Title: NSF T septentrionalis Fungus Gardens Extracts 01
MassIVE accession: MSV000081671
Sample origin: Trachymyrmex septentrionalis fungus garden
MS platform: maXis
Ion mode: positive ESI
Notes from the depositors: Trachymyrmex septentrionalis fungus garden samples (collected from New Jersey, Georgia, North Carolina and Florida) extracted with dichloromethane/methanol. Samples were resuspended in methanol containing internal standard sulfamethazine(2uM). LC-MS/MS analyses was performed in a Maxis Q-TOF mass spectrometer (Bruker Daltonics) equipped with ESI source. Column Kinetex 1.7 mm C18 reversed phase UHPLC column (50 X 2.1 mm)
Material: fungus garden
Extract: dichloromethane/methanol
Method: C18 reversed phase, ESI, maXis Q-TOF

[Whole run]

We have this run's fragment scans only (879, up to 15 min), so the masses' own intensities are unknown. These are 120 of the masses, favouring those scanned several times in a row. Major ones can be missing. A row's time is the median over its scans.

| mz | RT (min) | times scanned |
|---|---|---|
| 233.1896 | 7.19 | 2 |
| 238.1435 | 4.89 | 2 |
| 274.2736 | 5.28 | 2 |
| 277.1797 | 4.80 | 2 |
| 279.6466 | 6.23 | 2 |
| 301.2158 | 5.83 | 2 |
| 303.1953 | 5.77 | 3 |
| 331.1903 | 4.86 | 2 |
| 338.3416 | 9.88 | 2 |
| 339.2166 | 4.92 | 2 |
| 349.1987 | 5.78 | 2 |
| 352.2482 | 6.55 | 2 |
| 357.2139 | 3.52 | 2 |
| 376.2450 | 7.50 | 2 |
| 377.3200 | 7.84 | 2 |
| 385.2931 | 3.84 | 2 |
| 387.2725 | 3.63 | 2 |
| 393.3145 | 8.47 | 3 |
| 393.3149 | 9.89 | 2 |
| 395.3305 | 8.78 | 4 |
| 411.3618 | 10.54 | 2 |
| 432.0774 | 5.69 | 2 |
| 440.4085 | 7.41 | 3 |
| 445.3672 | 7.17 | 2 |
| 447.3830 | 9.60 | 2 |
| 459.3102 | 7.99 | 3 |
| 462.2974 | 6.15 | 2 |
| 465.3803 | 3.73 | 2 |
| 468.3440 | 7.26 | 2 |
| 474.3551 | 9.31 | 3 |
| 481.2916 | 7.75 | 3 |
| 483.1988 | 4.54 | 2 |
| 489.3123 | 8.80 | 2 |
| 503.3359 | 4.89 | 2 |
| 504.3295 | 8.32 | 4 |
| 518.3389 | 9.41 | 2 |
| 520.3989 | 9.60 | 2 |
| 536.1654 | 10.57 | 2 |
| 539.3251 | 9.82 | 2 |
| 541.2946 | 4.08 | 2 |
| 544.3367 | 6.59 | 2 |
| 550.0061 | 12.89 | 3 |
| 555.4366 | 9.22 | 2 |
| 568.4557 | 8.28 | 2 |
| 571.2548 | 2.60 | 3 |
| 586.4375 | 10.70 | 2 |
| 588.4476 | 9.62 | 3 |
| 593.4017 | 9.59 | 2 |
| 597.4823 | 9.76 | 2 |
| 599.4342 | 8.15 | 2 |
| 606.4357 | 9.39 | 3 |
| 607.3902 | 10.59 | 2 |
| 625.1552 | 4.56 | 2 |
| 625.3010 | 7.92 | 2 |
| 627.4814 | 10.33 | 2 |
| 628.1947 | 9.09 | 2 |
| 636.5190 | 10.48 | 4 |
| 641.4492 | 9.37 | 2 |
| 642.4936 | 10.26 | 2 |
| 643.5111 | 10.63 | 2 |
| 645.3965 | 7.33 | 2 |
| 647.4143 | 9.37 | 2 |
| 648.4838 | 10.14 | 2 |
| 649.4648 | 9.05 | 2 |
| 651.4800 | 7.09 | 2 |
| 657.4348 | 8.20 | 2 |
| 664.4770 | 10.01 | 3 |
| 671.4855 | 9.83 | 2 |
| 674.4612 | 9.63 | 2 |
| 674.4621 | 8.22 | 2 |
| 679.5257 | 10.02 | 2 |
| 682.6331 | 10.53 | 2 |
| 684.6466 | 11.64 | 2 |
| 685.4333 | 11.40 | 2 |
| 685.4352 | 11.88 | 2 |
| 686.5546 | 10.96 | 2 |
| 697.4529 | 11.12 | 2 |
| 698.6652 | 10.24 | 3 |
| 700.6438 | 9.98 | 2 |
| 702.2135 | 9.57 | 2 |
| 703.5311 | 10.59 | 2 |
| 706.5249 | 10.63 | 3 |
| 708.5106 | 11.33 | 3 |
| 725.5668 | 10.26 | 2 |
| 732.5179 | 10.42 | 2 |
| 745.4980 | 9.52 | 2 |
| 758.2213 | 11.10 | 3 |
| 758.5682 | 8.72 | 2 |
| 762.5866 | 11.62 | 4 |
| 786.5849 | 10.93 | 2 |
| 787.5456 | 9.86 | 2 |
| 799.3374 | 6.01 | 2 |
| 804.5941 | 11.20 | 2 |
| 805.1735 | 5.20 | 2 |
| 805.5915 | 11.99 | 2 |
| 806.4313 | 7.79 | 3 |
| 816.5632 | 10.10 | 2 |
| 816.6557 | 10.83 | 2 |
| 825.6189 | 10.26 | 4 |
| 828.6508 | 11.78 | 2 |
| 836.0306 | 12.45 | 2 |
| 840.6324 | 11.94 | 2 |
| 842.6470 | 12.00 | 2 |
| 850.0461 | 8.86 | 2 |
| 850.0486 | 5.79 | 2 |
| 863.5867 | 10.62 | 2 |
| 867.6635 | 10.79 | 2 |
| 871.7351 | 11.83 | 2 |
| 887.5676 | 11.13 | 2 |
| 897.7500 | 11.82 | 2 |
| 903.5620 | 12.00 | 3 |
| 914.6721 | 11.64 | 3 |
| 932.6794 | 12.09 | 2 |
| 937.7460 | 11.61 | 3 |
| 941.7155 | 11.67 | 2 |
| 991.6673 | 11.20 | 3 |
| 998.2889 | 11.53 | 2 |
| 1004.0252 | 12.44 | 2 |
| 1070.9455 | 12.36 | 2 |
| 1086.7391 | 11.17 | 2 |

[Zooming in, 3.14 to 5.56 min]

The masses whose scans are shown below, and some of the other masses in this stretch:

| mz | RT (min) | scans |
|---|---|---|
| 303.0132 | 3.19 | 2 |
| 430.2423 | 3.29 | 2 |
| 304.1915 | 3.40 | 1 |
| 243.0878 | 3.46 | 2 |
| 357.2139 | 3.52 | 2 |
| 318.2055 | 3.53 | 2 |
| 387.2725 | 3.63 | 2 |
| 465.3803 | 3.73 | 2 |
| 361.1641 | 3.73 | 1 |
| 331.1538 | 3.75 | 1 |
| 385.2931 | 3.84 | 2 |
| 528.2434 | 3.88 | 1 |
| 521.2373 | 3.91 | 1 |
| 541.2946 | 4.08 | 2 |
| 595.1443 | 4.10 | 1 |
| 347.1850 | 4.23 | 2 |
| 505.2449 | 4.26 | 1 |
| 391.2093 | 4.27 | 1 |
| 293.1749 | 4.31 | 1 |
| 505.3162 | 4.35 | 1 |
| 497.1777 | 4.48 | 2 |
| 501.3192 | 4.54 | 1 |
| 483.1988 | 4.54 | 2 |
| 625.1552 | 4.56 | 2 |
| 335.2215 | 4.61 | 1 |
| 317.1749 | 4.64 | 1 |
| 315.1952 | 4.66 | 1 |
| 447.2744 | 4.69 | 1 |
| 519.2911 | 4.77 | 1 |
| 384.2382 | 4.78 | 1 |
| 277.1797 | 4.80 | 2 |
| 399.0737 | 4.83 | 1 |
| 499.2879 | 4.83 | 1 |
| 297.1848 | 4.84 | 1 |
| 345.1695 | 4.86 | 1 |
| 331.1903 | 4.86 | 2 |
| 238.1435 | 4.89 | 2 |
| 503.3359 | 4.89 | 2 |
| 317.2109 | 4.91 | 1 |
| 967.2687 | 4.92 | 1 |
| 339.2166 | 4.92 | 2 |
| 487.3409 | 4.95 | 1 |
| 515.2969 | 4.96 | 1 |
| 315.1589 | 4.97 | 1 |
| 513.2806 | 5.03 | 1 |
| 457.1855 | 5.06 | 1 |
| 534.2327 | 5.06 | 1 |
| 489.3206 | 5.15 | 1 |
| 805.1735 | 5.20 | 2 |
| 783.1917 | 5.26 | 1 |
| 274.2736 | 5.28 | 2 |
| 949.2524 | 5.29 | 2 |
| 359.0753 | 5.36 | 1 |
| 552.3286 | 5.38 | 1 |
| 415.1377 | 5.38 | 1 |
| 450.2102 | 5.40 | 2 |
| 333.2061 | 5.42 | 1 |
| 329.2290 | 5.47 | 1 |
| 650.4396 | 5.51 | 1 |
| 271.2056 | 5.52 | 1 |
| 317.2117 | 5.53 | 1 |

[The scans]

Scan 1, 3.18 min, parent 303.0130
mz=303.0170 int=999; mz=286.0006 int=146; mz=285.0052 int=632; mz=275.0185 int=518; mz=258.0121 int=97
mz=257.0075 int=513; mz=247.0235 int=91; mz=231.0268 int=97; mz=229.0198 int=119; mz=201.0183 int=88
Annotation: Mass differences fit CO to 275.0185, CH2O2 to 257.0075. Formula: undetermined. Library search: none.

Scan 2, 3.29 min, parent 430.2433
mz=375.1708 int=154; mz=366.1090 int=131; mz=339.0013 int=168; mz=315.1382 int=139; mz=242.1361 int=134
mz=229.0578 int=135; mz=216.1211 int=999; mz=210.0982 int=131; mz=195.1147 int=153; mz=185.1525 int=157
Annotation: Ion formula probably C21H36NO8+. A better scan would help confirm this.

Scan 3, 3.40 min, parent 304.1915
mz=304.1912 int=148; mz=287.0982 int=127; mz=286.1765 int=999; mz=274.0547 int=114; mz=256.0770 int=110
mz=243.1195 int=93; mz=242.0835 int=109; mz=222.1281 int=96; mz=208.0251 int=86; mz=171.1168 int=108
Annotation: Ion formula probably C18H26NO3+. A better scan would help confirm this.

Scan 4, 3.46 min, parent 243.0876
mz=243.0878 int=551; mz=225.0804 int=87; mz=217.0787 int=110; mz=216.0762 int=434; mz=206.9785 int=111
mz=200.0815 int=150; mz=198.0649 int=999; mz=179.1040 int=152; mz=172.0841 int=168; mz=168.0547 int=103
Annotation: The ion is C12H11N4O2+. A better scan would help confirm this.

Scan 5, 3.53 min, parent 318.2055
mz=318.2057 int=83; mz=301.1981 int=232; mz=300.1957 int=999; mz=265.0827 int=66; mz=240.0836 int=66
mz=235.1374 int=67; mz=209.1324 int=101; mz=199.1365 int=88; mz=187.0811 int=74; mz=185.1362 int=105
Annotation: The ion is C19H28NO3+. A better scan would help confirm this.
Peak assignments:
209.1324 = C16H17+
300.1957 = C19H26NO2+ loss of H2O
318.2057 = C19H28NO3+ precursor

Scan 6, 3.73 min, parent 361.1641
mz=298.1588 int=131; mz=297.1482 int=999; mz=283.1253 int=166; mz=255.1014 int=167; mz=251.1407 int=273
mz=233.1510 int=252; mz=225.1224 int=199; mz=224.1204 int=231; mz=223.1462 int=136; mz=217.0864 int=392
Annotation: Likely formula C20H24O6 ([M+H]+, ion C20H25O6+).
Peak assignments:
217.0864 = C13H13O3+ loss of C7H12O3
224.1204 = C16H16O+•
255.1014 = C16H15O3+ loss of C4H10O3
297.1482 = C19H21O3+ loss of CH2O2 + H2O

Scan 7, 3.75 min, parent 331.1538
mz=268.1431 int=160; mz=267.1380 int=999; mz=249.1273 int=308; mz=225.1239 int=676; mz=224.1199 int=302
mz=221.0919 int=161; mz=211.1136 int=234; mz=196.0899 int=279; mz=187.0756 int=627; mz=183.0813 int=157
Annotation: Likely formula C19H22O5 ([M+H]+, ion C19H23O5+).

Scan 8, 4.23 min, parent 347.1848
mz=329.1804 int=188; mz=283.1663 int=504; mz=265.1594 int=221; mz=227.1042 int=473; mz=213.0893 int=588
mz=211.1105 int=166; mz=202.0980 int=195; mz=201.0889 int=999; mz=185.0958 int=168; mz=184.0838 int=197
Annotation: Likely formula C20H26O5 ([M+H]+, ion C20H27O5+). Much of the strong signal is not assigned to this ion.

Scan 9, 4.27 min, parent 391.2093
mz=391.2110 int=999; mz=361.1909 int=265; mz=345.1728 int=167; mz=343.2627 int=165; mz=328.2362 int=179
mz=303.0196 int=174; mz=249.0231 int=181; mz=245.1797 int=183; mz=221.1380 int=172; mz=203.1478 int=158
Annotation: Ion formula probably C20H32NaO6+. A better scan would help confirm this. Much of the strong signal is not assigned to this ion.

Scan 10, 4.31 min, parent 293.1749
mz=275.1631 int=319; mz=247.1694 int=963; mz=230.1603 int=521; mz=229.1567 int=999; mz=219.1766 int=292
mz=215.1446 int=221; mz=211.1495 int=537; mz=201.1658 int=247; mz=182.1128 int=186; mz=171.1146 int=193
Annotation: The ion is C17H25O4+. Much of the strong signal is not assigned to this ion.

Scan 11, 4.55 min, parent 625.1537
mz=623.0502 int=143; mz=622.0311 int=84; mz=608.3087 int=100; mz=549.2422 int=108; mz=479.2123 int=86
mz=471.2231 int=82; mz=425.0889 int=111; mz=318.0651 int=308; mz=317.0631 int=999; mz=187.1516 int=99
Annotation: The ion is C31H29O14+. A better scan would help confirm this.

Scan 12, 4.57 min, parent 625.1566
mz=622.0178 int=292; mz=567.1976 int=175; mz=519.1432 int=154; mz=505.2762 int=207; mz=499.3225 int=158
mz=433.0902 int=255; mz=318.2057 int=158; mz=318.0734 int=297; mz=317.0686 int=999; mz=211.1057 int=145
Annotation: The ion is C31H29O14+. A better scan would help confirm this. Much of the strong signal is not assigned to this ion.

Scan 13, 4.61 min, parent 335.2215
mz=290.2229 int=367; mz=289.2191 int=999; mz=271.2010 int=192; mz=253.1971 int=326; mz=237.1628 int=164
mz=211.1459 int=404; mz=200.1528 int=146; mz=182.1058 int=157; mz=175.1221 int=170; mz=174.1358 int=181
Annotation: The ion is C20H31O4+. Much of the strong signal is not assigned to this ion.

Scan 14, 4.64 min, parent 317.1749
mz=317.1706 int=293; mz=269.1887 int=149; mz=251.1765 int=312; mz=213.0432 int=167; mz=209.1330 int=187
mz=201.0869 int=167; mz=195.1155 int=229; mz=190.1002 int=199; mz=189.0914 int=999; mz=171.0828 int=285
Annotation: The ion is C19H25O4+.

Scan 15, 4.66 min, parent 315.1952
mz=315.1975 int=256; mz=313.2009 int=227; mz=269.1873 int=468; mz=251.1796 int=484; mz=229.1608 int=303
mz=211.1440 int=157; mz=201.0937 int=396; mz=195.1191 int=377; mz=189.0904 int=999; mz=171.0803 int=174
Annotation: The ion is C20H27O3+.

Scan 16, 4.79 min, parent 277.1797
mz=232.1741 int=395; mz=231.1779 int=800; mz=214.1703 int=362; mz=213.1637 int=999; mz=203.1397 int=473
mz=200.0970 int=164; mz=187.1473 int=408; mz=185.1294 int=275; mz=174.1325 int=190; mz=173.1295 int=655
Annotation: The ion is C17H25O3+. Much of the strong signal is not assigned to this ion.

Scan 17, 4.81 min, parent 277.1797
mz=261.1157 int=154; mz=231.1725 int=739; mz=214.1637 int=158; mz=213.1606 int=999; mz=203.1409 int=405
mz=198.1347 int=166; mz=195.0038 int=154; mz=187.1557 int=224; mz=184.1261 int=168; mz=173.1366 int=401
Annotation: Ion formula probably C17H25O3+. Much of the strong signal is not assigned to this ion.

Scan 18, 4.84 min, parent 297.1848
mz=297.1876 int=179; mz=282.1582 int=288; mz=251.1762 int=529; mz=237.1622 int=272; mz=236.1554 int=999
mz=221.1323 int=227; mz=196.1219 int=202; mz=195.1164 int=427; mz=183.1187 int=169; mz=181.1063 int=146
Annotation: The ion is C20H25O2+.

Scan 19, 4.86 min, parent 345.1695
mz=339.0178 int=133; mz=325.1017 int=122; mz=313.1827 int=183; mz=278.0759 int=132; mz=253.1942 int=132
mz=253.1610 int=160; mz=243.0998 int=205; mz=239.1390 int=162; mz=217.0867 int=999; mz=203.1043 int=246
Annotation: The ion is C20H25O5+.

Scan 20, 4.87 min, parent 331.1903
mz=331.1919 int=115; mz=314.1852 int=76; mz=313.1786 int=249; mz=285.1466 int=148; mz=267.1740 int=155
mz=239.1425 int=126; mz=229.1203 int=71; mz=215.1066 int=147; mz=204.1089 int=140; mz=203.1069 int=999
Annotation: [M+H]+ of C20H26O4; probably 15-Hydroxy-7-oxodehydroabietic acid, CC(C)(O)c1ccc2c(c1)C(=O)CC1C(C)(C(=O)O)CCCC21C or a near isomer. Class: Prenol lipids.
Peak assignments:
203.1069 = C13H15O2+ loss of C7H12O2
215.1066 = C14H15O2+ loss of C6H12O2
239.1425 = C17H19O+ loss of C3H8O3
267.1740 = C19H23O+ loss of CH2O2 + H2O
313.1786 = C20H25O3+ loss of H2O
331.1919 = C20H27O4+ precursor
Chance of each structure for C20H26O4 [M+H]+:
15-Hydroxy-7-oxodehydroabietic acid, CC(C)(O)c1ccc2c(c1)C(=O)CC1C(C)(C(=O)O)CCCC21C (28%)
none of these (72%)

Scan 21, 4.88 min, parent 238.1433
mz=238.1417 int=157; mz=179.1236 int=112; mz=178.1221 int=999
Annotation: Likely formula C13H19NO3 ([M+H]+, ion C13H20NO3+).
Peak assignments:
178.1221 = C11H16NO+ loss of C2H4O2
238.1417 = C13H20NO3+ precursor

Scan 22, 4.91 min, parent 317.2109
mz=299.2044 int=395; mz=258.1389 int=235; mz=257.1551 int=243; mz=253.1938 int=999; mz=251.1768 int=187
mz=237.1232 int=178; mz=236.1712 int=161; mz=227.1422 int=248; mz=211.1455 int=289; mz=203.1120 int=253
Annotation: Likely formula C20H28O3 ([M+H]+, ion C20H29O3+).

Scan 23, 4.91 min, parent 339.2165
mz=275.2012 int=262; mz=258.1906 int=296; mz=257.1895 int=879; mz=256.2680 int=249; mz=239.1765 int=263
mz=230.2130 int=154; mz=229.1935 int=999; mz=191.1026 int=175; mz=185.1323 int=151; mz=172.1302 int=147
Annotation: Ion formula probably C19H31O5+.

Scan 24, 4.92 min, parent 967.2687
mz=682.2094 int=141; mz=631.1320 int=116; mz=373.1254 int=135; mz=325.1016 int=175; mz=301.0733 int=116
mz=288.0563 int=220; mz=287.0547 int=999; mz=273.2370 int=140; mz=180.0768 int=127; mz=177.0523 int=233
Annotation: Ion formula probably C41H52NaO25+.
Peak assignments:
177.0523 = C8H10NaO3+
287.0547 = C15H11O6+
373.1254 = C18H22NaO7+

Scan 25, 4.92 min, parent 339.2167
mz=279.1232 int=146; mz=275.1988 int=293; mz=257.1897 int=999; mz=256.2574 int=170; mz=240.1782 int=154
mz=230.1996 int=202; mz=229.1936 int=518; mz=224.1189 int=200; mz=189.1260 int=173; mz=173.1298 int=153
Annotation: Likely formula C19H30O5 ([M+H]+, ion C19H31O5+).

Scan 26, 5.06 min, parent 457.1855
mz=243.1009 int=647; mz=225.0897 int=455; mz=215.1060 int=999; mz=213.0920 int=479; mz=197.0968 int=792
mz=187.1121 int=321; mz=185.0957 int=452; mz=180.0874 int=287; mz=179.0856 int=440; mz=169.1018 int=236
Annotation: Ion formula probably C25H29O8+. Class: Prenol lipids.
Peak assignments:
169.1018 = C13H13+
179.0856 = C14H11+
185.0957 = C13H13O+
187.1121 = C13H15O+
197.0968 = C14H13O+
215.1060 = C14H15O2+
243.1009 = C15H15O3+

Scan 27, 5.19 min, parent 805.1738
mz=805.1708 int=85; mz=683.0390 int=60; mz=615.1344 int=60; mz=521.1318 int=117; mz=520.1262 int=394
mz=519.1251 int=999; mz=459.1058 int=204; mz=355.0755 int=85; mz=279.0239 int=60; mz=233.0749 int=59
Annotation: Ion formula probably C41H34NaO16+.
Peak assignments:
519.1251 = C26H24NaO10+
805.1708 = C41H34NaO16+ precursor

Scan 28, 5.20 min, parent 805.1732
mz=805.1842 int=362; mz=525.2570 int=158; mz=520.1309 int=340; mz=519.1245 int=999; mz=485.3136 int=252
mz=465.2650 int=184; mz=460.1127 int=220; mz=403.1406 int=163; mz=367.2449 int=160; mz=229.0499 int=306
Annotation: Ion formula probably C41H34NaO16+. A better scan would help confirm this.

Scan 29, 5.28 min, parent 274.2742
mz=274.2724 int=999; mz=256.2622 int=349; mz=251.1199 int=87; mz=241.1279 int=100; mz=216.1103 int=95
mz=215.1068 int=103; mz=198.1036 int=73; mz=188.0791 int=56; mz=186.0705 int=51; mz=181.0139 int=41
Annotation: Ion formula probably C16H36NO2+.

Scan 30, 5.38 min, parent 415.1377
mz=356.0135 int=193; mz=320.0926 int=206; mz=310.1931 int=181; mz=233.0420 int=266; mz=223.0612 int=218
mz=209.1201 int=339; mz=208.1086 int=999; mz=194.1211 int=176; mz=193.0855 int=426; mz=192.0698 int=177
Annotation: The ion is C22H23O8+. A better scan would help confirm this. Much of the strong signal is not assigned to this ion.

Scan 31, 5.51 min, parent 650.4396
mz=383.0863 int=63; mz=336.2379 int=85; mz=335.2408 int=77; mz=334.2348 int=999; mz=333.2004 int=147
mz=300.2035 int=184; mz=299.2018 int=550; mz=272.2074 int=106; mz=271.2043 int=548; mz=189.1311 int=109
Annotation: Ion formula probably C40H60NO6+. A better scan would help confirm this.
Peak assignments:
271.2043 = C19H27O+
299.2018 = C20H27O2+

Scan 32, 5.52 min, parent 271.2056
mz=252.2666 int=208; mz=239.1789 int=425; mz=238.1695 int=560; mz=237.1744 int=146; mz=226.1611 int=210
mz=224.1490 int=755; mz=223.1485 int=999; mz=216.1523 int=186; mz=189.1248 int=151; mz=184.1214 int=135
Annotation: Ion formula probably C19H27O+. Possibly formed in the source.

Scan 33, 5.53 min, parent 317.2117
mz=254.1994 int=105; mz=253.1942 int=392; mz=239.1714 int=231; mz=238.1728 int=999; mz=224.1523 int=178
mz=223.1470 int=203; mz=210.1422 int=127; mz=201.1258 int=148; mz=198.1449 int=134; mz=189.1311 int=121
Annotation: The ion is C20H29O3+. A better scan would help confirm this.

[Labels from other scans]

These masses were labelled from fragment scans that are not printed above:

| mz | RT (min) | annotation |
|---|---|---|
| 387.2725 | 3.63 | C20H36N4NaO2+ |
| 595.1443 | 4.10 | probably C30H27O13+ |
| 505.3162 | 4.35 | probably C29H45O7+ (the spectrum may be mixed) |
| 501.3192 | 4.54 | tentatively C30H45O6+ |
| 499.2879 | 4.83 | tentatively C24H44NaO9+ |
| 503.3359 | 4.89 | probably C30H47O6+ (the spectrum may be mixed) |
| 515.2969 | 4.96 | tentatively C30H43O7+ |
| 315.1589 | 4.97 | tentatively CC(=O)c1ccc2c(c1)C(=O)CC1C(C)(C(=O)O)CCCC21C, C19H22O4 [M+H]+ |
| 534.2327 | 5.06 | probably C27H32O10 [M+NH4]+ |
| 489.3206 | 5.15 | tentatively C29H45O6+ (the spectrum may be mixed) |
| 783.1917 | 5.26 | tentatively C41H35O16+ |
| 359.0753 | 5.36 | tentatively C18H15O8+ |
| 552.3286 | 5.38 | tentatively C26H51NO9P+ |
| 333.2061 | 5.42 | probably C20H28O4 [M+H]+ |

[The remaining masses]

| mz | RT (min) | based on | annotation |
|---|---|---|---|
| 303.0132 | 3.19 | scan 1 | unknown |
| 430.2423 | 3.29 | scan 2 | tentatively C21H36NO8+ |
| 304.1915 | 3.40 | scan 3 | tentatively C18H26NO3+ |
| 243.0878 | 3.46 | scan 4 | probably C12H11N4O2+ |
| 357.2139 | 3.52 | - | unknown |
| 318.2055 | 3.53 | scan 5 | probably C19H28NO3+ |
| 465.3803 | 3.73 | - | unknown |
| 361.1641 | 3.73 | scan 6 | probably C20H24O6 [M+H]+ |
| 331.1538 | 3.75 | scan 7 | probably C19H22O5 [M+H]+ |
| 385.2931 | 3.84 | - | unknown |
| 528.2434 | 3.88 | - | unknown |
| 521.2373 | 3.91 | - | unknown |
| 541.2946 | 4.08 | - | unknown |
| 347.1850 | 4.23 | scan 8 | probably C20H26O5 [M+H]+ (the spectrum may be mixed) |
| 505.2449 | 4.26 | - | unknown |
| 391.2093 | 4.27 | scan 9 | tentatively C20H32NaO6+ (the spectrum may be mixed) |
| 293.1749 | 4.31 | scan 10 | probably C17H25O4+ (the spectrum may be mixed) |
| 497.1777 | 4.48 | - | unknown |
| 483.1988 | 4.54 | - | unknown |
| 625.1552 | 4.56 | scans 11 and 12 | probably C31H29O14+ |
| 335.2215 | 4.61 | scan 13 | probably C20H31O4+ (the spectrum may be mixed) |
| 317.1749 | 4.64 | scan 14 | probably C19H25O4+ |
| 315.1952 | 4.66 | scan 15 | probably C20H27O3+ |
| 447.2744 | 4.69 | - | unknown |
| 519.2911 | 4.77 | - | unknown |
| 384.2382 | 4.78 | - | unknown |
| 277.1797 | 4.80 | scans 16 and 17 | probably C17H25O3+ (the spectrum may be mixed) |
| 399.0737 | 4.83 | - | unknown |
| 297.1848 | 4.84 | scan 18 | probably C20H25O2+ |
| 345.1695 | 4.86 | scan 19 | probably C20H25O5+ |
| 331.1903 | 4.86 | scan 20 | likely 15-Hydroxy-7-oxodehydroabietic acid or an isomer, C20H26O4 [M+H]+ |
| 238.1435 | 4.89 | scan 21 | probably C13H19NO3 [M+H]+ |
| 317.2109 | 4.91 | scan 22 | probably C20H28O3 [M+H]+ |
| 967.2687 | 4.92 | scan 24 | tentatively C41H52NaO25+ |
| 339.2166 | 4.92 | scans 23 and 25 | probably C19H30O5 [M+H]+ |
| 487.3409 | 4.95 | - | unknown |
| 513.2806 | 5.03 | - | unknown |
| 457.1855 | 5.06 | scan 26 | tentatively C25H29O8+ |
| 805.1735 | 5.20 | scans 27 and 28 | tentatively C41H34NaO16+ |
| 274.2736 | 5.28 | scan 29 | tentatively C16H36NO2+ |
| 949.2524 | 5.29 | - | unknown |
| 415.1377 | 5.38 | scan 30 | probably C22H23O8+ (the spectrum may be mixed) |
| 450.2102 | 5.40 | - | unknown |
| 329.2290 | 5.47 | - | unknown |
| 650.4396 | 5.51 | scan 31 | tentatively C40H60NO6+ |
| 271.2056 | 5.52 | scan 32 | tentatively C19H27O+ |
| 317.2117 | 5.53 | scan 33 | probably C20H29O3+ |